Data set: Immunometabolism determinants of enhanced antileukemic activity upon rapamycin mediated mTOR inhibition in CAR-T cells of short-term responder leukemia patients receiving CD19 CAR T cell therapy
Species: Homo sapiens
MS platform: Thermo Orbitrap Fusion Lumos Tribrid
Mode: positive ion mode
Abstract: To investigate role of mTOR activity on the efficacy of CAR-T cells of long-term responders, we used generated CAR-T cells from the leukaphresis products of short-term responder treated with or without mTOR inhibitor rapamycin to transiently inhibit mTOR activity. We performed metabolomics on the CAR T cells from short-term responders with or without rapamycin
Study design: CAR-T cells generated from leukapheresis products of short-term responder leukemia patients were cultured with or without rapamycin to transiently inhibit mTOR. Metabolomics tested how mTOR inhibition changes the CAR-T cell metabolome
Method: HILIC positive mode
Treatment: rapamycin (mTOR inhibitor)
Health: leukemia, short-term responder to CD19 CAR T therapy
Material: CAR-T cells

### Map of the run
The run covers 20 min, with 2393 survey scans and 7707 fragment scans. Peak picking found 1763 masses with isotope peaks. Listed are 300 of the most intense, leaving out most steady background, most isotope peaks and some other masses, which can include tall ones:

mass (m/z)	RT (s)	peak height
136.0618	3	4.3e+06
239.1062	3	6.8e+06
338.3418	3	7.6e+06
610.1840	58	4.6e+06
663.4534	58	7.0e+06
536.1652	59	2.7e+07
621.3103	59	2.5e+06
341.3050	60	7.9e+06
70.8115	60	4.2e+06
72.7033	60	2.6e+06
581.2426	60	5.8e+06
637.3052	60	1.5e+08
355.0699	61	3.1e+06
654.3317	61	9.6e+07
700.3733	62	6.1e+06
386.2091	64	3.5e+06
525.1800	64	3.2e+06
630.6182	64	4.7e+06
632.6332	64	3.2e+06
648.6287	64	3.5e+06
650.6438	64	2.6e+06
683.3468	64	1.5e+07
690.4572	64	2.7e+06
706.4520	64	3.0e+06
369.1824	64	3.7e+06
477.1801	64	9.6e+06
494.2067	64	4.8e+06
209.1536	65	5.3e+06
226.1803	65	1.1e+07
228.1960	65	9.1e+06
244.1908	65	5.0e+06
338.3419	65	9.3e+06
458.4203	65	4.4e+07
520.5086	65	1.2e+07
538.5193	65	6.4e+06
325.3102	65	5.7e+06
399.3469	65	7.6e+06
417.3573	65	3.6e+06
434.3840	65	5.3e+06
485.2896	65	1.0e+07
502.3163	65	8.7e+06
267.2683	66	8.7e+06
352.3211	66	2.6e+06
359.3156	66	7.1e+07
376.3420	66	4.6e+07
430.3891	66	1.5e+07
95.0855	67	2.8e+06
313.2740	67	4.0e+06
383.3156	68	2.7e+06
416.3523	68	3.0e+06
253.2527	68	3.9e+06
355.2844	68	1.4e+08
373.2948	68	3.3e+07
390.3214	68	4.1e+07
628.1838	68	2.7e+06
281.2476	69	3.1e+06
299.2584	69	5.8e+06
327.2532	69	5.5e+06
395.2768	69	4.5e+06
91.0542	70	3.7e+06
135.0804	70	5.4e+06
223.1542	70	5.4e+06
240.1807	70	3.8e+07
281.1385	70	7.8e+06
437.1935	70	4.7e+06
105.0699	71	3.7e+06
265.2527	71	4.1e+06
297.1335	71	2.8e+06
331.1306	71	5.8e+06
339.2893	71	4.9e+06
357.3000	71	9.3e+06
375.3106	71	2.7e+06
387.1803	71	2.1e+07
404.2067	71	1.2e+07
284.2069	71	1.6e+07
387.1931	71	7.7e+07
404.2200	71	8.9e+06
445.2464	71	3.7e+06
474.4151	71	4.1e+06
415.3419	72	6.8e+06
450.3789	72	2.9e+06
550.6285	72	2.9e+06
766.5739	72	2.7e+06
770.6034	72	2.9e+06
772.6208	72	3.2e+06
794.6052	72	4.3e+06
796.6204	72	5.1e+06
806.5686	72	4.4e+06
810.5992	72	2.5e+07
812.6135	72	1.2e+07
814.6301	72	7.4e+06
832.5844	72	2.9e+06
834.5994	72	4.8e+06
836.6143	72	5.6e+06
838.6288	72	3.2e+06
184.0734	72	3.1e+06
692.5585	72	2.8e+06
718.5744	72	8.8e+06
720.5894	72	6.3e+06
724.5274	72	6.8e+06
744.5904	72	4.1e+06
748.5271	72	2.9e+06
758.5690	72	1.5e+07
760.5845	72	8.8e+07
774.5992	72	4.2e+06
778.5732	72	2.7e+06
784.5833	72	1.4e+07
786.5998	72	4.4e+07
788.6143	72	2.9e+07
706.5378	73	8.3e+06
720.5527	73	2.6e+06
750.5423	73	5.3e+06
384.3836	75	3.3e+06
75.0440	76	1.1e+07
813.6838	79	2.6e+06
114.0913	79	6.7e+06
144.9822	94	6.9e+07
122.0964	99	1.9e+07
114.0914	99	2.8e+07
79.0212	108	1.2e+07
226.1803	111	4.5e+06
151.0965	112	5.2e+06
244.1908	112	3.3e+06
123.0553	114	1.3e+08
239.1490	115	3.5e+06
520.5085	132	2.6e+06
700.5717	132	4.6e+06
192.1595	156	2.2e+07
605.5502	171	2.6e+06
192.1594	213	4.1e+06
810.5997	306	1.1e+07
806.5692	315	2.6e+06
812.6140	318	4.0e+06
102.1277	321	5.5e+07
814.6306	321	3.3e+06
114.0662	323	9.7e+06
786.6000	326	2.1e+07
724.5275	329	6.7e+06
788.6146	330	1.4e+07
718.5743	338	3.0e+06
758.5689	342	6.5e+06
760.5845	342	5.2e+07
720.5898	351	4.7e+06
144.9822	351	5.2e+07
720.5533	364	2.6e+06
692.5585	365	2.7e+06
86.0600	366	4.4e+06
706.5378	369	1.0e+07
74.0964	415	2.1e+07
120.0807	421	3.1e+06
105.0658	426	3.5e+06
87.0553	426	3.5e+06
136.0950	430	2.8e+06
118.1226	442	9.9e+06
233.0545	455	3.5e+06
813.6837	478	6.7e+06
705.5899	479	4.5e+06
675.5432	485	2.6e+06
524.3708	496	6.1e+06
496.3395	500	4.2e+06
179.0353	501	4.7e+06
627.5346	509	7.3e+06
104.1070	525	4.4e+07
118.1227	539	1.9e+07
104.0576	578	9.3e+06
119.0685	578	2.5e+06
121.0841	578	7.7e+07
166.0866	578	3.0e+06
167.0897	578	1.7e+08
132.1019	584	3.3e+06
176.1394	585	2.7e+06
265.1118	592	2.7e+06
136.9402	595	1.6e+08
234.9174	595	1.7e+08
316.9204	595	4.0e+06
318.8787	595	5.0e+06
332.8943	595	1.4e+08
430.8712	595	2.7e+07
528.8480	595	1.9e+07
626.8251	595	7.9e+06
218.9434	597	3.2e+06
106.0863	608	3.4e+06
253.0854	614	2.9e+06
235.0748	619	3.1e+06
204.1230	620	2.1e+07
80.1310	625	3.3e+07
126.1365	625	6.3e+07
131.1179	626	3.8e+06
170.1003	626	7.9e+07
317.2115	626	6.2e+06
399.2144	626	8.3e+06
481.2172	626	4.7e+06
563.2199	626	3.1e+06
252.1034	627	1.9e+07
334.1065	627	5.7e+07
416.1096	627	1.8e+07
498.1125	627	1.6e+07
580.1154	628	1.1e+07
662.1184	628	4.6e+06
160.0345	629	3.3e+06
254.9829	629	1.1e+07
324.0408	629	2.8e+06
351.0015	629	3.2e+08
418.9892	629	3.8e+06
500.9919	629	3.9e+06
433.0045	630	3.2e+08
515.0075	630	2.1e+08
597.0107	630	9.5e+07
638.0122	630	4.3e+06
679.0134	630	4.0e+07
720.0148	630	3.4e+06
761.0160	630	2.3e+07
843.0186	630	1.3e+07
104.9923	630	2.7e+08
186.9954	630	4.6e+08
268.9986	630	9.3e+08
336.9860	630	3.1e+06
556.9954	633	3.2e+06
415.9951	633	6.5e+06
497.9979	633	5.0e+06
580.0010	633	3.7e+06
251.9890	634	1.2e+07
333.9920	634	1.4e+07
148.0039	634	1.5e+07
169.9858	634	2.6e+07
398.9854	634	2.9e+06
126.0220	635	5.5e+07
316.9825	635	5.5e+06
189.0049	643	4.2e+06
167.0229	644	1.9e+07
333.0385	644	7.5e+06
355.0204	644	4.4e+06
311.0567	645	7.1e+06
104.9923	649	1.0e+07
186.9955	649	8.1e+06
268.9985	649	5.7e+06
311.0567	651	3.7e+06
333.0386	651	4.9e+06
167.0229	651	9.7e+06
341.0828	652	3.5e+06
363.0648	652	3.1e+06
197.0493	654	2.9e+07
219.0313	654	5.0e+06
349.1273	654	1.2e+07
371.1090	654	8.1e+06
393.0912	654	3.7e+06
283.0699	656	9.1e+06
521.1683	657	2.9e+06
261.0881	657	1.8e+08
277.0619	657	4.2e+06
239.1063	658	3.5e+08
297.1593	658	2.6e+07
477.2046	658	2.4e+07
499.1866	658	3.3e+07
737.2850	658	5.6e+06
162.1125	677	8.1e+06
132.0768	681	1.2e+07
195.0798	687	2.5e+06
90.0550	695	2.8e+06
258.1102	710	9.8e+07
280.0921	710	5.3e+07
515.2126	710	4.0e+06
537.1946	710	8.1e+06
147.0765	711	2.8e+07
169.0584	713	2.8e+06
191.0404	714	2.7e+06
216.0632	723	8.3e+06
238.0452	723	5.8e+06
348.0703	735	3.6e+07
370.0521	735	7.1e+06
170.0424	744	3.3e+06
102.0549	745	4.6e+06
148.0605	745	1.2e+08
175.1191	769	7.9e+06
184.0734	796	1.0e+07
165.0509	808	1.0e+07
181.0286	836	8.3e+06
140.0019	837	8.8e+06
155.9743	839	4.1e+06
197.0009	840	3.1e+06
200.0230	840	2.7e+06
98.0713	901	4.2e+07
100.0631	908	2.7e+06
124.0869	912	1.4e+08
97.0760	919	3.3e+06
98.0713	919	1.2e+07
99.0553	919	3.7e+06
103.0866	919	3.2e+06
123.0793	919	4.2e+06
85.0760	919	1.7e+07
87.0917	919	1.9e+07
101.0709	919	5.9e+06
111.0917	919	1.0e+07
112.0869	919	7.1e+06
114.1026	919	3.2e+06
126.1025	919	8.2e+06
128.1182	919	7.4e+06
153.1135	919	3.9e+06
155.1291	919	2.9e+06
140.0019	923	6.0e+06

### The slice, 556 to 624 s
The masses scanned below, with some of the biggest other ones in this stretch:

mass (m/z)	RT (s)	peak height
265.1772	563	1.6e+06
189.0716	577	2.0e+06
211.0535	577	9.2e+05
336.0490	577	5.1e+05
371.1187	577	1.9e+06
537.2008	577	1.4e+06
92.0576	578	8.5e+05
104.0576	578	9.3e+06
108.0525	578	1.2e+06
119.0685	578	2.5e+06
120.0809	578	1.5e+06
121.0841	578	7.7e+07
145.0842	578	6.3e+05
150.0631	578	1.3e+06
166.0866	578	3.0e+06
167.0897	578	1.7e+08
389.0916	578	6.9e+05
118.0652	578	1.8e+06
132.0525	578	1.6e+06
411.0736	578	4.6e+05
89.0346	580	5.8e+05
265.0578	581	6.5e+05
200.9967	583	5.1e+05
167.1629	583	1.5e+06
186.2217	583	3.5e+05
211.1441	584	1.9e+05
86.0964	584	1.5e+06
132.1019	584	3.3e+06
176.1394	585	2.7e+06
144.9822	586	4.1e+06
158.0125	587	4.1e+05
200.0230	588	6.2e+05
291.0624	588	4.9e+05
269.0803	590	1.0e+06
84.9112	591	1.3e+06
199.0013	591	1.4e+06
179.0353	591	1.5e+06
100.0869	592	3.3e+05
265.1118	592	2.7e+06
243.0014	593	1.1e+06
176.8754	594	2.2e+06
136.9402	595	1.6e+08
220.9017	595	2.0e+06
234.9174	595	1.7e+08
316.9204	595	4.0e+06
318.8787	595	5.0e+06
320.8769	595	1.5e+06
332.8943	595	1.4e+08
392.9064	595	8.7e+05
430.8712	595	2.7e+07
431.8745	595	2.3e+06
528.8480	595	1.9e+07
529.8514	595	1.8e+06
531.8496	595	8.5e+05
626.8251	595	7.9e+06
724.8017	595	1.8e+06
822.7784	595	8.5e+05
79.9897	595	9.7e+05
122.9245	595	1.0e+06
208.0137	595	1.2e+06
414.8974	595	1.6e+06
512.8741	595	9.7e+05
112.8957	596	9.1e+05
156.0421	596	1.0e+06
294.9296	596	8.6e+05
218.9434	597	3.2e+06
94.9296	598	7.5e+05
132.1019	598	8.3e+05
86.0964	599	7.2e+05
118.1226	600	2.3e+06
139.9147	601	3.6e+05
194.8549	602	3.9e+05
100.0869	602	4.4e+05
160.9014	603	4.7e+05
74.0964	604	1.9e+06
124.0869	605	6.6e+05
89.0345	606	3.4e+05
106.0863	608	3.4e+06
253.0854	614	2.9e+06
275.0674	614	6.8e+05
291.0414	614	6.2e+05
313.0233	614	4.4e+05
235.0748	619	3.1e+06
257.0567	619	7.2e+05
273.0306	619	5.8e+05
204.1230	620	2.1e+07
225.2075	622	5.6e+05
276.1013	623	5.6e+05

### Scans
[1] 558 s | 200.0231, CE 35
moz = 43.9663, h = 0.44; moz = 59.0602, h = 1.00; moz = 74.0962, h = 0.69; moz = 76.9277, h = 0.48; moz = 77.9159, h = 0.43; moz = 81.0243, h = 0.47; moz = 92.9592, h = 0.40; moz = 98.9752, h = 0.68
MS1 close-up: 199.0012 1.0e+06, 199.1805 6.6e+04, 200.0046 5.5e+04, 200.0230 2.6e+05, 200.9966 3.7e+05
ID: Likely inorganic or metal-containing ion. A better scan would help confirm this.

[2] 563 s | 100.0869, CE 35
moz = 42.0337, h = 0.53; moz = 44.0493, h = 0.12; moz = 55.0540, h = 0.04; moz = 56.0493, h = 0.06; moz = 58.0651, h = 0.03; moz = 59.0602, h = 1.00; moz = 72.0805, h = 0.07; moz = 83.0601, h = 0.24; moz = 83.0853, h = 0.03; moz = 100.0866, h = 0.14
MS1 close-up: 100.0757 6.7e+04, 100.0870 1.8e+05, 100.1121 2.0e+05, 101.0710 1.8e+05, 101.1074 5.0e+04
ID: The ion is C4H10N3+.
Fragment ions:
100.0866 = C4H10N3+ precursor
83.0601 = C4H7N2+ (loss of NH3)
59.0602 = C2H7N2+ (loss of C2H3N)
56.0493 = C3H6N+ (loss of CH4N2)
44.0493 = C2H6N+ (loss of C2H4N2)
42.0337 = C2H4N+ (loss of C2H6N2)

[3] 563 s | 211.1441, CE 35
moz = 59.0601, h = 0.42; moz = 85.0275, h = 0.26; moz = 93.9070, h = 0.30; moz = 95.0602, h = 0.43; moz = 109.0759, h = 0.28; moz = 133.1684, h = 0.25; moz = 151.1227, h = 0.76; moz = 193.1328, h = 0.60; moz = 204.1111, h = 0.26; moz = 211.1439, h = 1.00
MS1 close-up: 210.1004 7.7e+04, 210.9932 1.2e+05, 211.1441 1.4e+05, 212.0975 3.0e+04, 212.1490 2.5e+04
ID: The ion is C11H19N2O2+.
Fragment ions:
211.1439 = C11H19N2O2+ precursor
193.1328 = C11H17N2O+ (loss of H2O)
151.1227 = C9H15N2+ (loss of C2H4O2)
109.0759 = C6H9N2+
95.0602 = C5H7N2+
85.0275 = C4H5O2+
59.0601 = C2H7N2+

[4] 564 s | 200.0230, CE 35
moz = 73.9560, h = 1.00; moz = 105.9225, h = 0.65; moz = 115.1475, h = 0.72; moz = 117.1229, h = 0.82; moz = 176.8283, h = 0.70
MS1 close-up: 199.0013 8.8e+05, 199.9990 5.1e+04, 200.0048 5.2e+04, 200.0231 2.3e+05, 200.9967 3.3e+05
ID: Likely inorganic or metal-containing ion.

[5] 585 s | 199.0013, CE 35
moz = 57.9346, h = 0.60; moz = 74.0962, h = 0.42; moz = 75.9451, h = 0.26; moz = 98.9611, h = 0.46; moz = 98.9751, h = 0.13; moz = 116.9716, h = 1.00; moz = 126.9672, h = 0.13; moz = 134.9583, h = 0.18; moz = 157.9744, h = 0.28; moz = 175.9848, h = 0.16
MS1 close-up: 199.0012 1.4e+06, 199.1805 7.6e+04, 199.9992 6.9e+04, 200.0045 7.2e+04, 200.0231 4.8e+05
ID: Likely inorganic or metal-containing ion.

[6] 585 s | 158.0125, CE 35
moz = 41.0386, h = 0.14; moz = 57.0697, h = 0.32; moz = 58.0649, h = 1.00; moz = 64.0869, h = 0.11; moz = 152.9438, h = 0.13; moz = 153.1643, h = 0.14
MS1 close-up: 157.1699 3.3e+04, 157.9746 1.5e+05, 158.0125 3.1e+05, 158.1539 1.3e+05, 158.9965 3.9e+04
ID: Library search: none. No formula scored well. By mass alone: 41.0386 C3H5+.

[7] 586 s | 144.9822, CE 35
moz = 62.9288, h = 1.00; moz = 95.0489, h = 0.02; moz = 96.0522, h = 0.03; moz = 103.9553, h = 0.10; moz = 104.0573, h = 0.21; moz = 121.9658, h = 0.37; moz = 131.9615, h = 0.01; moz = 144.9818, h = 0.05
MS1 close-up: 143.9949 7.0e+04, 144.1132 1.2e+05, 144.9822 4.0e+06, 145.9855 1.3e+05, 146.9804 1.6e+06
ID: Likely inorganic or metal-containing ion.

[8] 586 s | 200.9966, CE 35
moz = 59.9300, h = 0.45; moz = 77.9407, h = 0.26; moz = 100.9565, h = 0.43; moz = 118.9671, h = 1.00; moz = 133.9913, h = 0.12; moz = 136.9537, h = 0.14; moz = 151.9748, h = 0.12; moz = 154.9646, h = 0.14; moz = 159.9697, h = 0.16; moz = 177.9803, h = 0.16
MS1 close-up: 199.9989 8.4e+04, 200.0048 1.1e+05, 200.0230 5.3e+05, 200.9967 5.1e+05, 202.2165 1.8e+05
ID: Likely inorganic or metal-containing ion.

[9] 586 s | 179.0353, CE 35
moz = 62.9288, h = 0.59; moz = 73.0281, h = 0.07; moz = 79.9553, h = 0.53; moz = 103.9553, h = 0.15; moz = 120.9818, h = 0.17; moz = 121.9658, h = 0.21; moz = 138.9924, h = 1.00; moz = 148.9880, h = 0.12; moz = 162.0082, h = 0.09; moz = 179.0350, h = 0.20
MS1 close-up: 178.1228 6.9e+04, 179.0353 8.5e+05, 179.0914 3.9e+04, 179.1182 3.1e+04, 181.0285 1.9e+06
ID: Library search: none. No formula scored well. By mass alone: 73.0281 C3H5O2+.

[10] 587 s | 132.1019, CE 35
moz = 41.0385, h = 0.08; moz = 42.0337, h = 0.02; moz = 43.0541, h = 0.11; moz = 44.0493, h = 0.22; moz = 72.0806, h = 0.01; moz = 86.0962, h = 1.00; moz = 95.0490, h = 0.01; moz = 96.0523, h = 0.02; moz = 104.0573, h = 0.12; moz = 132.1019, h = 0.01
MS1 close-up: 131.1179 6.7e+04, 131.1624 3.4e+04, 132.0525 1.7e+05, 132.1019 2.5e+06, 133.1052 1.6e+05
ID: Likely Leucine, CC(C)CC(N)C(=O)O or a close isomer (C6H13NO2, [M+H]+).
Fragment ions:
132.1019 = C6H14NO2+ precursor
86.0962 = C5H12N+ (loss of CH2O2)
44.0493 = C2H6N+ (loss of C4H8O2)
43.0541 = C3H7+ (loss of C3H7NO2)
41.0385 = C3H5+ (loss of C3H9NO2)

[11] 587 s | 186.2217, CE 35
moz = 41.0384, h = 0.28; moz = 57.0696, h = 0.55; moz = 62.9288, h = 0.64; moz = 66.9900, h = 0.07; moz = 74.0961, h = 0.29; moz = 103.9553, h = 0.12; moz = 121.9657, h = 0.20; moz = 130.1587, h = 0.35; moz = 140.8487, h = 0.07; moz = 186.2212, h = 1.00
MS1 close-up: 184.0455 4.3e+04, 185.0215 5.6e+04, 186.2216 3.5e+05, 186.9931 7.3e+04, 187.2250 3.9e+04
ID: The ion is C12H28N+.
Fragment ions:
186.2212 = C12H28N+ precursor
130.1587 = C8H20N+ (loss of C4H8)
74.0961 = C4H12N+
57.0696 = C4H9+
41.0384 = C3H5+

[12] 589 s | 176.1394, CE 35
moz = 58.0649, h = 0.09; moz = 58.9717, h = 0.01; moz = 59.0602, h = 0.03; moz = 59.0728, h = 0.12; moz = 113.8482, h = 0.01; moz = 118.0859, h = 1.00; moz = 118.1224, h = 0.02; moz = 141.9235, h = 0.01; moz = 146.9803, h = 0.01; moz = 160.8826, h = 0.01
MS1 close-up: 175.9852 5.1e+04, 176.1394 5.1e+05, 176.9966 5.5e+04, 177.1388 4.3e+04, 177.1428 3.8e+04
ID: Tentative composition C7H18N3O2+.
Fragment ions:
118.0859 = C5H12NO2+ (loss of C2H6N2)
58.0649 = C3H8N+

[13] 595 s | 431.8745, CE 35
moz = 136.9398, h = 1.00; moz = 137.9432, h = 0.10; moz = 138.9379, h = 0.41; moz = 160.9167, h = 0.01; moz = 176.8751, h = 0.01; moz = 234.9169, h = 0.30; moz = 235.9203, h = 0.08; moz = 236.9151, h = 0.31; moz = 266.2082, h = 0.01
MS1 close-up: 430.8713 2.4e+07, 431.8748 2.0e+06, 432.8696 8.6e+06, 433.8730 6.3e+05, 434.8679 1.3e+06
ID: Likely inorganic or metal-containing ion.

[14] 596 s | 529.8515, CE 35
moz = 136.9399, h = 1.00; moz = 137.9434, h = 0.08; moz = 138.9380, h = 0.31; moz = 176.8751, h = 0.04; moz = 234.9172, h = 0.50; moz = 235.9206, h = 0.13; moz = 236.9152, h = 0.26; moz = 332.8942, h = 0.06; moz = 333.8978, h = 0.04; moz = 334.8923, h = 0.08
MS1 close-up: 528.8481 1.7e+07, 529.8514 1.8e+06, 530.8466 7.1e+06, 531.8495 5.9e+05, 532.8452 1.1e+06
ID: Likely inorganic or metal-containing ion.

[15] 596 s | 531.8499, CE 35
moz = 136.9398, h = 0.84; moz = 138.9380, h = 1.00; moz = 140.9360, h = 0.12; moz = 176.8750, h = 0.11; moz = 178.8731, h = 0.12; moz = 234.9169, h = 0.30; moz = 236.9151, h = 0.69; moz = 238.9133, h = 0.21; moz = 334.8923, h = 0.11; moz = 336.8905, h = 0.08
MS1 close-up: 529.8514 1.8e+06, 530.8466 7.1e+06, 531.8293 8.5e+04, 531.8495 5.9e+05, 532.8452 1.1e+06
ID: Likely inorganic or metal-containing ion.

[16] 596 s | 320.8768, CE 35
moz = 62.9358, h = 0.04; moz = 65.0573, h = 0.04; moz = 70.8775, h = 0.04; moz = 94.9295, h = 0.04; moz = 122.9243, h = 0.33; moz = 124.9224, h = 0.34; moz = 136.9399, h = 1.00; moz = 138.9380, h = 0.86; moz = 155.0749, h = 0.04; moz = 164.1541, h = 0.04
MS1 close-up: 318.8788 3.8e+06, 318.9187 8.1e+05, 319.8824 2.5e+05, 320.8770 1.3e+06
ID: Likely inorganic or metal-containing ion.

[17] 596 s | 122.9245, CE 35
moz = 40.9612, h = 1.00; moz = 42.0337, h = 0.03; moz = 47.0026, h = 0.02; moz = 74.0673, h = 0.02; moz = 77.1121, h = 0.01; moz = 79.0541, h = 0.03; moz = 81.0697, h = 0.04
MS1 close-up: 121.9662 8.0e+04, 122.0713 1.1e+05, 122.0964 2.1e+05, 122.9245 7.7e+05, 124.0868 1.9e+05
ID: Likely inorganic or metal-containing ion.

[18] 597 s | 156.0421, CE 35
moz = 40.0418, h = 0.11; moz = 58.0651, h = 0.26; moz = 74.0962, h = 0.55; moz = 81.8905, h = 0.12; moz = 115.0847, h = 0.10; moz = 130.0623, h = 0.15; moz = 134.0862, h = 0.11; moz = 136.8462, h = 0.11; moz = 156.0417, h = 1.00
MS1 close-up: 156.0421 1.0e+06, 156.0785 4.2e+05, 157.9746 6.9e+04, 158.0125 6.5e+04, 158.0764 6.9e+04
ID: The ion is C5H11KNO2+. This ion alone may not settle the call.

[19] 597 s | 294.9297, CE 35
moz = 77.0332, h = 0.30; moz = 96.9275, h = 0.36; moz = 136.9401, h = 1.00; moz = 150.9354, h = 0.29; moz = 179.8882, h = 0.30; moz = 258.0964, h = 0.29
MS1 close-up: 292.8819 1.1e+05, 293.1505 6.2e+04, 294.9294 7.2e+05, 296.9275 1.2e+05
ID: Likely inorganic or metal-containing ion.

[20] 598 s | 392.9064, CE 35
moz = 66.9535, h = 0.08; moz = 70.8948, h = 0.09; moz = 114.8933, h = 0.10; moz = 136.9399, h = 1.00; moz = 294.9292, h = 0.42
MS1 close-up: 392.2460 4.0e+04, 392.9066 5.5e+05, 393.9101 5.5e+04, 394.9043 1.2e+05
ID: Likely inorganic or metal-containing ion. A better scan would help confirm this.

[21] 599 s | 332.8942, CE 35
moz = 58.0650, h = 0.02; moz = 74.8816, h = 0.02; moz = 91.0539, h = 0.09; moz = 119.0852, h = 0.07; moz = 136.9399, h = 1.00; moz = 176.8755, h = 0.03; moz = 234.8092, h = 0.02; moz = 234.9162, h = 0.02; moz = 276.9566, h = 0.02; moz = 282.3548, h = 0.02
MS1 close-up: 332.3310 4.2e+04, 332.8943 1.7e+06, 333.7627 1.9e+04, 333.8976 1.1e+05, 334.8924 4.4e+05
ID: Likely inorganic or metal-containing ion. A better scan would help confirm this.

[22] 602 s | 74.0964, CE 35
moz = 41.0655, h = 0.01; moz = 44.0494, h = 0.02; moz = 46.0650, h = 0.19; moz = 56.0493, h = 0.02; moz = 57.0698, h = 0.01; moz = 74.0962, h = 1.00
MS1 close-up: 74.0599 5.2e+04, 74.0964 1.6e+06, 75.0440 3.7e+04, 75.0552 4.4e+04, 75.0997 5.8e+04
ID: The ion is C4H12N+. Possibly formed in the source.
Fragment ions:
74.0962 = C4H12N+ precursor
57.0698 = C4H9+ (loss of NH3)
46.0650 = C2H8N+ (loss of C2H4)
44.0494 = C2H6N+ (loss of C2H6)

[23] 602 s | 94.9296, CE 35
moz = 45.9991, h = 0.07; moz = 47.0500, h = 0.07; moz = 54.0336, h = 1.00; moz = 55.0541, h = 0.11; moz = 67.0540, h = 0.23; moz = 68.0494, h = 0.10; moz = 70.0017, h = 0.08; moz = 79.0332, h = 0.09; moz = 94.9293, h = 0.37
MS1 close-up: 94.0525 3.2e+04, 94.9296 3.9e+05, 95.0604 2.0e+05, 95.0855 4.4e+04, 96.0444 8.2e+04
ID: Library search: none. No formula scored well.

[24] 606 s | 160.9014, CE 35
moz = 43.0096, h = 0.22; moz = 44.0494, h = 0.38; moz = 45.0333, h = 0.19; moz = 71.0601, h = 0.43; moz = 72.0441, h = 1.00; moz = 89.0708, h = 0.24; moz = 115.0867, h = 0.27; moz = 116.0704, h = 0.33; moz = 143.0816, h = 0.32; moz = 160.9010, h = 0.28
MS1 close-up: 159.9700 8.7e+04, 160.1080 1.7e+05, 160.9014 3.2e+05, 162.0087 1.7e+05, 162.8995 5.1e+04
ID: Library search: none. No formula scored well.

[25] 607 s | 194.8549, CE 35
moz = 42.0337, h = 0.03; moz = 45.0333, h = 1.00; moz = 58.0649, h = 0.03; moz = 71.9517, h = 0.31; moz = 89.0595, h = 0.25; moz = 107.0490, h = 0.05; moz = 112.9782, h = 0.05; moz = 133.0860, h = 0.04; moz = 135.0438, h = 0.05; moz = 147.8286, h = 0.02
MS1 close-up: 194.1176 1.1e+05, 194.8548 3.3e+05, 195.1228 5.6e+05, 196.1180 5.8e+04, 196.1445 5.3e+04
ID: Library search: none. No formula scored well. The spectrum may be mixed.

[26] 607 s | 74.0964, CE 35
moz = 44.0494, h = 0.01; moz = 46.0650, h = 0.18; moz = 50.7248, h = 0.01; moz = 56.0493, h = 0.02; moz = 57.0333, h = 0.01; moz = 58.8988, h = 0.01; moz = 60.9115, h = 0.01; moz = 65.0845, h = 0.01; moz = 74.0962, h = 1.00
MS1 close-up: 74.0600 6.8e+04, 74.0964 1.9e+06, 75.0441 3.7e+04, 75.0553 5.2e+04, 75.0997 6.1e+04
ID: The ion is C4H12N+. Possibly formed in the source.
Fragment ions:
74.0962 = C4H12N+ precursor
46.0650 = C2H8N+ (loss of C2H4)
44.0494 = C2H6N+ (loss of C2H6)

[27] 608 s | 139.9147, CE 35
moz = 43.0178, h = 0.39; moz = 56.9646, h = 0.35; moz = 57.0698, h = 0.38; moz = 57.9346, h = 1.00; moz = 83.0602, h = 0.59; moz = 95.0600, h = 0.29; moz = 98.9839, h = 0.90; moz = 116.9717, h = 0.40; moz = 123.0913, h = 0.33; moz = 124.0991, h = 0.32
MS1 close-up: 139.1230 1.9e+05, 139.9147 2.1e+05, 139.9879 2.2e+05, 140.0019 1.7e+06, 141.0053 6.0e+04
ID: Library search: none. No formula scored well. The spectrum may be mixed.

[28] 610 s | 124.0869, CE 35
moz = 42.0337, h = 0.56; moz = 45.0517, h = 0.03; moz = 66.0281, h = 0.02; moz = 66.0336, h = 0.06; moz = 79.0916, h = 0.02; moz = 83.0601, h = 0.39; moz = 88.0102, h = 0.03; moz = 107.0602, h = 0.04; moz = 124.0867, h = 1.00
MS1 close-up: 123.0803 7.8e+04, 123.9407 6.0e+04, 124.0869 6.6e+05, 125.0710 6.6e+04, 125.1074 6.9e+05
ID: The ion is C6H10N3+.
Fragment ions:
124.0867 = C6H10N3+ precursor
107.0602 = C6H7N2+ (loss of NH3)
83.0601 = C4H7N2+ (loss of C2H3N)
66.0336 = C4H4N+ (loss of C2H6N2)
42.0337 = C2H4N+ (loss of C4H6N2)

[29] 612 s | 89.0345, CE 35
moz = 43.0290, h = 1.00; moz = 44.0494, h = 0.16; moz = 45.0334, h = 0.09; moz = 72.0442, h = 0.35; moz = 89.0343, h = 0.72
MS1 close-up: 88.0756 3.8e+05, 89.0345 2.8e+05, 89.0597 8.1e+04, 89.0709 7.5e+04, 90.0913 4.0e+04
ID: Likely formula C2H4N2O2 ([M+H]+, ion C2H5N2O2+). Likely class: Carboxylic acids and derivatives.

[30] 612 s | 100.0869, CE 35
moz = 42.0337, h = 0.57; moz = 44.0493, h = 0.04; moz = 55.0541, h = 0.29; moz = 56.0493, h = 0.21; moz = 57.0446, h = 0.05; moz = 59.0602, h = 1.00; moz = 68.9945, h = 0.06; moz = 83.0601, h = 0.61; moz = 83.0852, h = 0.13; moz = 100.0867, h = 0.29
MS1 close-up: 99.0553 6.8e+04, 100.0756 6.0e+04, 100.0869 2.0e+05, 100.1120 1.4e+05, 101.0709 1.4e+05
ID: The ion is C4H10N3+.
Fragment ions:
100.0867 = C4H10N3+ precursor
83.0601 = C4H7N2+ (loss of NH3)
59.0602 = C2H7N2+ (loss of C2H3N)
57.0446 = C2H5N2+ (loss of C2H5N)
56.0493 = C3H6N+ (loss of CH4N2)
44.0493 = C2H6N+ (loss of C2H4N2)
42.0337 = C2H4N+ (loss of C2H6N2)

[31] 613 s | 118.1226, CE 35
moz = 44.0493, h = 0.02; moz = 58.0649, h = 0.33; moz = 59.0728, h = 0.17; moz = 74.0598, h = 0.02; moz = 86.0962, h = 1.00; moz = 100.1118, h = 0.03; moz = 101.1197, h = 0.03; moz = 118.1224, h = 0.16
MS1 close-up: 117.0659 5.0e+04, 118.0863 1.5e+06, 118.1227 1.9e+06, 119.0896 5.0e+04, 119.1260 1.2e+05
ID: The ion is C6H16NO+.
Fragment ions:
118.1224 = C6H16NO+ precursor
86.0962 = C5H12N+ (loss of CH4O)
58.0649 = C3H8N+ (loss of C3H8O)

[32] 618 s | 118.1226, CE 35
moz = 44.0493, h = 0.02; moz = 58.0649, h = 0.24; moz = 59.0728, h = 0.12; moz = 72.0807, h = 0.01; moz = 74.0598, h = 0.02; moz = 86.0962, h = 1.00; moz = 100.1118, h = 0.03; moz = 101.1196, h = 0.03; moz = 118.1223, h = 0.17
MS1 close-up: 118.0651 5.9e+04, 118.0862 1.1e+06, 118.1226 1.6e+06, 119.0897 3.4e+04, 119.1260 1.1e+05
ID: The ion is C6H16NO+.
Fragment ions:
118.1223 = C6H16NO+ precursor
86.0962 = C5H12N+ (loss of CH4O)
58.0649 = C3H8N+ (loss of C3H8O)

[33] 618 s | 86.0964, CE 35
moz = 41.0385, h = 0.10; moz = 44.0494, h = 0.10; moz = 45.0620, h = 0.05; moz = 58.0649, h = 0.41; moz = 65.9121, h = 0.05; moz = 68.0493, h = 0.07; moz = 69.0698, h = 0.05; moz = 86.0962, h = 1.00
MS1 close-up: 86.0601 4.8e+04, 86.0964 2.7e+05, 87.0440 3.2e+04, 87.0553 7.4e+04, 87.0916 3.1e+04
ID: The ion is C5H12N+.
Fragment ions:
86.0962 = C5H12N+ precursor
69.0698 = C5H9+ (loss of NH3)
58.0649 = C3H8N+ (loss of C2H4)
44.0494 = C2H6N+ (loss of C3H6)
41.0385 = C3H5+ (loss of C2H7N)

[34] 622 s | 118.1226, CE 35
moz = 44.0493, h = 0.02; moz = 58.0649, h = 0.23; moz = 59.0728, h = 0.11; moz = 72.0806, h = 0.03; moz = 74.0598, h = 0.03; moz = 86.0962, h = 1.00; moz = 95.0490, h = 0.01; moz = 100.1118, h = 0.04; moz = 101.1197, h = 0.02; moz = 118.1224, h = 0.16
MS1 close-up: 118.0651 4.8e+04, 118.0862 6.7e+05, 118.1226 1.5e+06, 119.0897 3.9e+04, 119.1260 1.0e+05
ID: The ion is C6H16NO+.
Fragment ions:
118.1224 = C6H16NO+ precursor
86.0962 = C5H12N+ (loss of CH4O)
58.0649 = C3H8N+ (loss of C3H8O)

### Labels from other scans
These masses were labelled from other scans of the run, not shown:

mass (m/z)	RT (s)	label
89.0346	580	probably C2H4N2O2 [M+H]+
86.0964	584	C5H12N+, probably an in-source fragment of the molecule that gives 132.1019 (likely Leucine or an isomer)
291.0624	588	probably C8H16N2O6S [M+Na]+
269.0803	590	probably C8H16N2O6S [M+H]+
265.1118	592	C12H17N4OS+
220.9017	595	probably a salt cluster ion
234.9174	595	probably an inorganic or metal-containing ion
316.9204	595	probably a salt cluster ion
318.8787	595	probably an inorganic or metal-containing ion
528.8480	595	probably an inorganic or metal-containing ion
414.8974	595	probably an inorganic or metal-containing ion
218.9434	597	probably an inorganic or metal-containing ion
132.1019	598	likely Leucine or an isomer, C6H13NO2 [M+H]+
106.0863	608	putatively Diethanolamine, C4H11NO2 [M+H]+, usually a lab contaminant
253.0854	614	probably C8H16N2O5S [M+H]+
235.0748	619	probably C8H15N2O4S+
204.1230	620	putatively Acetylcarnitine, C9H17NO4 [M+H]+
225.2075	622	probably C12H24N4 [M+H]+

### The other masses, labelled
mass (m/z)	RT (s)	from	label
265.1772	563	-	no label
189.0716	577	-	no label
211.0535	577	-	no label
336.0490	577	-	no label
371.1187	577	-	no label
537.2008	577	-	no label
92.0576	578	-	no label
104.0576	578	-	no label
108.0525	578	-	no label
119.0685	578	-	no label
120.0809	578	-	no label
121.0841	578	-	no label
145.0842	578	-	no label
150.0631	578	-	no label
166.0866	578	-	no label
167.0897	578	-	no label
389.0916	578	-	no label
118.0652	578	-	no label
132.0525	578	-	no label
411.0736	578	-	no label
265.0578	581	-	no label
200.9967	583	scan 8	probably an inorganic or metal-containing ion
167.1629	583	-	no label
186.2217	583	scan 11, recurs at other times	C12H28N+ (perhaps background, or a peak's tail)
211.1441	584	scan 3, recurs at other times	C11H19N2O2+ (perhaps background, or a peak's tail)
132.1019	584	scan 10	likely Leucine or an isomer, C6H13NO2 [M+H]+
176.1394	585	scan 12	tentatively C7H18N3O2+
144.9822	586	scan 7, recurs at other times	probably an inorganic or metal-containing ion (perhaps background, or a peak's tail)
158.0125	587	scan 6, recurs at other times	no label (perhaps background, or a peak's tail)
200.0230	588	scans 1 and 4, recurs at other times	probably an inorganic or metal-containing ion (perhaps background, or a peak's tail)
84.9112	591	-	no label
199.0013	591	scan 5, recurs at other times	probably an inorganic or metal-containing ion (perhaps background, or a peak's tail)
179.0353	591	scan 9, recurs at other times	no label (perhaps background, or a peak's tail)
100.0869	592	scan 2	C4H10N3+
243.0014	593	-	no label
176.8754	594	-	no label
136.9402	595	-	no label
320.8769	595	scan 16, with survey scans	probably an isotope peak of 318.8787
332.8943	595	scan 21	probably an inorganic or metal-containing ion
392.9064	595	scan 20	probably an inorganic or metal-containing ion
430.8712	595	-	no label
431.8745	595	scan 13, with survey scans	probably an isotope peak of 430.8712
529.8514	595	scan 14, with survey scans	probably an isotope peak of 528.8480
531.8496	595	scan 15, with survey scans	probably an isotope peak of 528.8480
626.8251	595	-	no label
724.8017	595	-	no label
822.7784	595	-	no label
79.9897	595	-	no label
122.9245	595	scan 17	probably an inorganic or metal-containing ion
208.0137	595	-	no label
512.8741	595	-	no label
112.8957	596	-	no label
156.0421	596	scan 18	probably C5H11KNO2+
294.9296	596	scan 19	probably an inorganic or metal-containing ion
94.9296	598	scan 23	no label
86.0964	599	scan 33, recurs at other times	C5H12N+ (perhaps background, or a peak's tail)
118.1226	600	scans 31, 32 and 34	C6H16NO+
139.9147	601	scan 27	no label
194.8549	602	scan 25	no label
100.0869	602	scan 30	C4H10N3+
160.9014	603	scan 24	no label
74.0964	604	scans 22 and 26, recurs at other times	C4H12N+ (perhaps background, or a peak's tail)
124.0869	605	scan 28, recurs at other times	C6H10N3+ (perhaps background, or a peak's tail)
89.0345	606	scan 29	probably C2H4N2O2 [M+H]+
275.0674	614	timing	probably [M+Na]+ of the molecule that gives 253.0854 (C8H16N2O5S)
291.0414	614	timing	probably [M+K]+ of the molecule that gives 253.0854 (C8H16N2O5S)
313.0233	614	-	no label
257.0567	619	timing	probably [M+Na]+ of the molecule that gives 235.0748 (C8H14N2O4S)
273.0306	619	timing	probably [M+K]+ of the molecule that gives 235.0748 (C8H14N2O4S)
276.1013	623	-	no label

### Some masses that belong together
- At 584 s, 2 masses probably come from one molecule, likely Leucine or an isomer (C6H13NO2): 132.1019 [M+H]+ and 86.0964 fragment.
- At 614 s, 3 masses probably come from one molecule, C8H16N2O5S: 253.0854 [M+H]+, 275.0674 [M+Na]+ and 291.0414 [M+K]+.
- At 619 s, 3 masses probably come from one molecule, C8H14N2O4S: 235.0748 [M+H]+, 257.0567 [M+Na]+ and 273.0306 [M+K]+.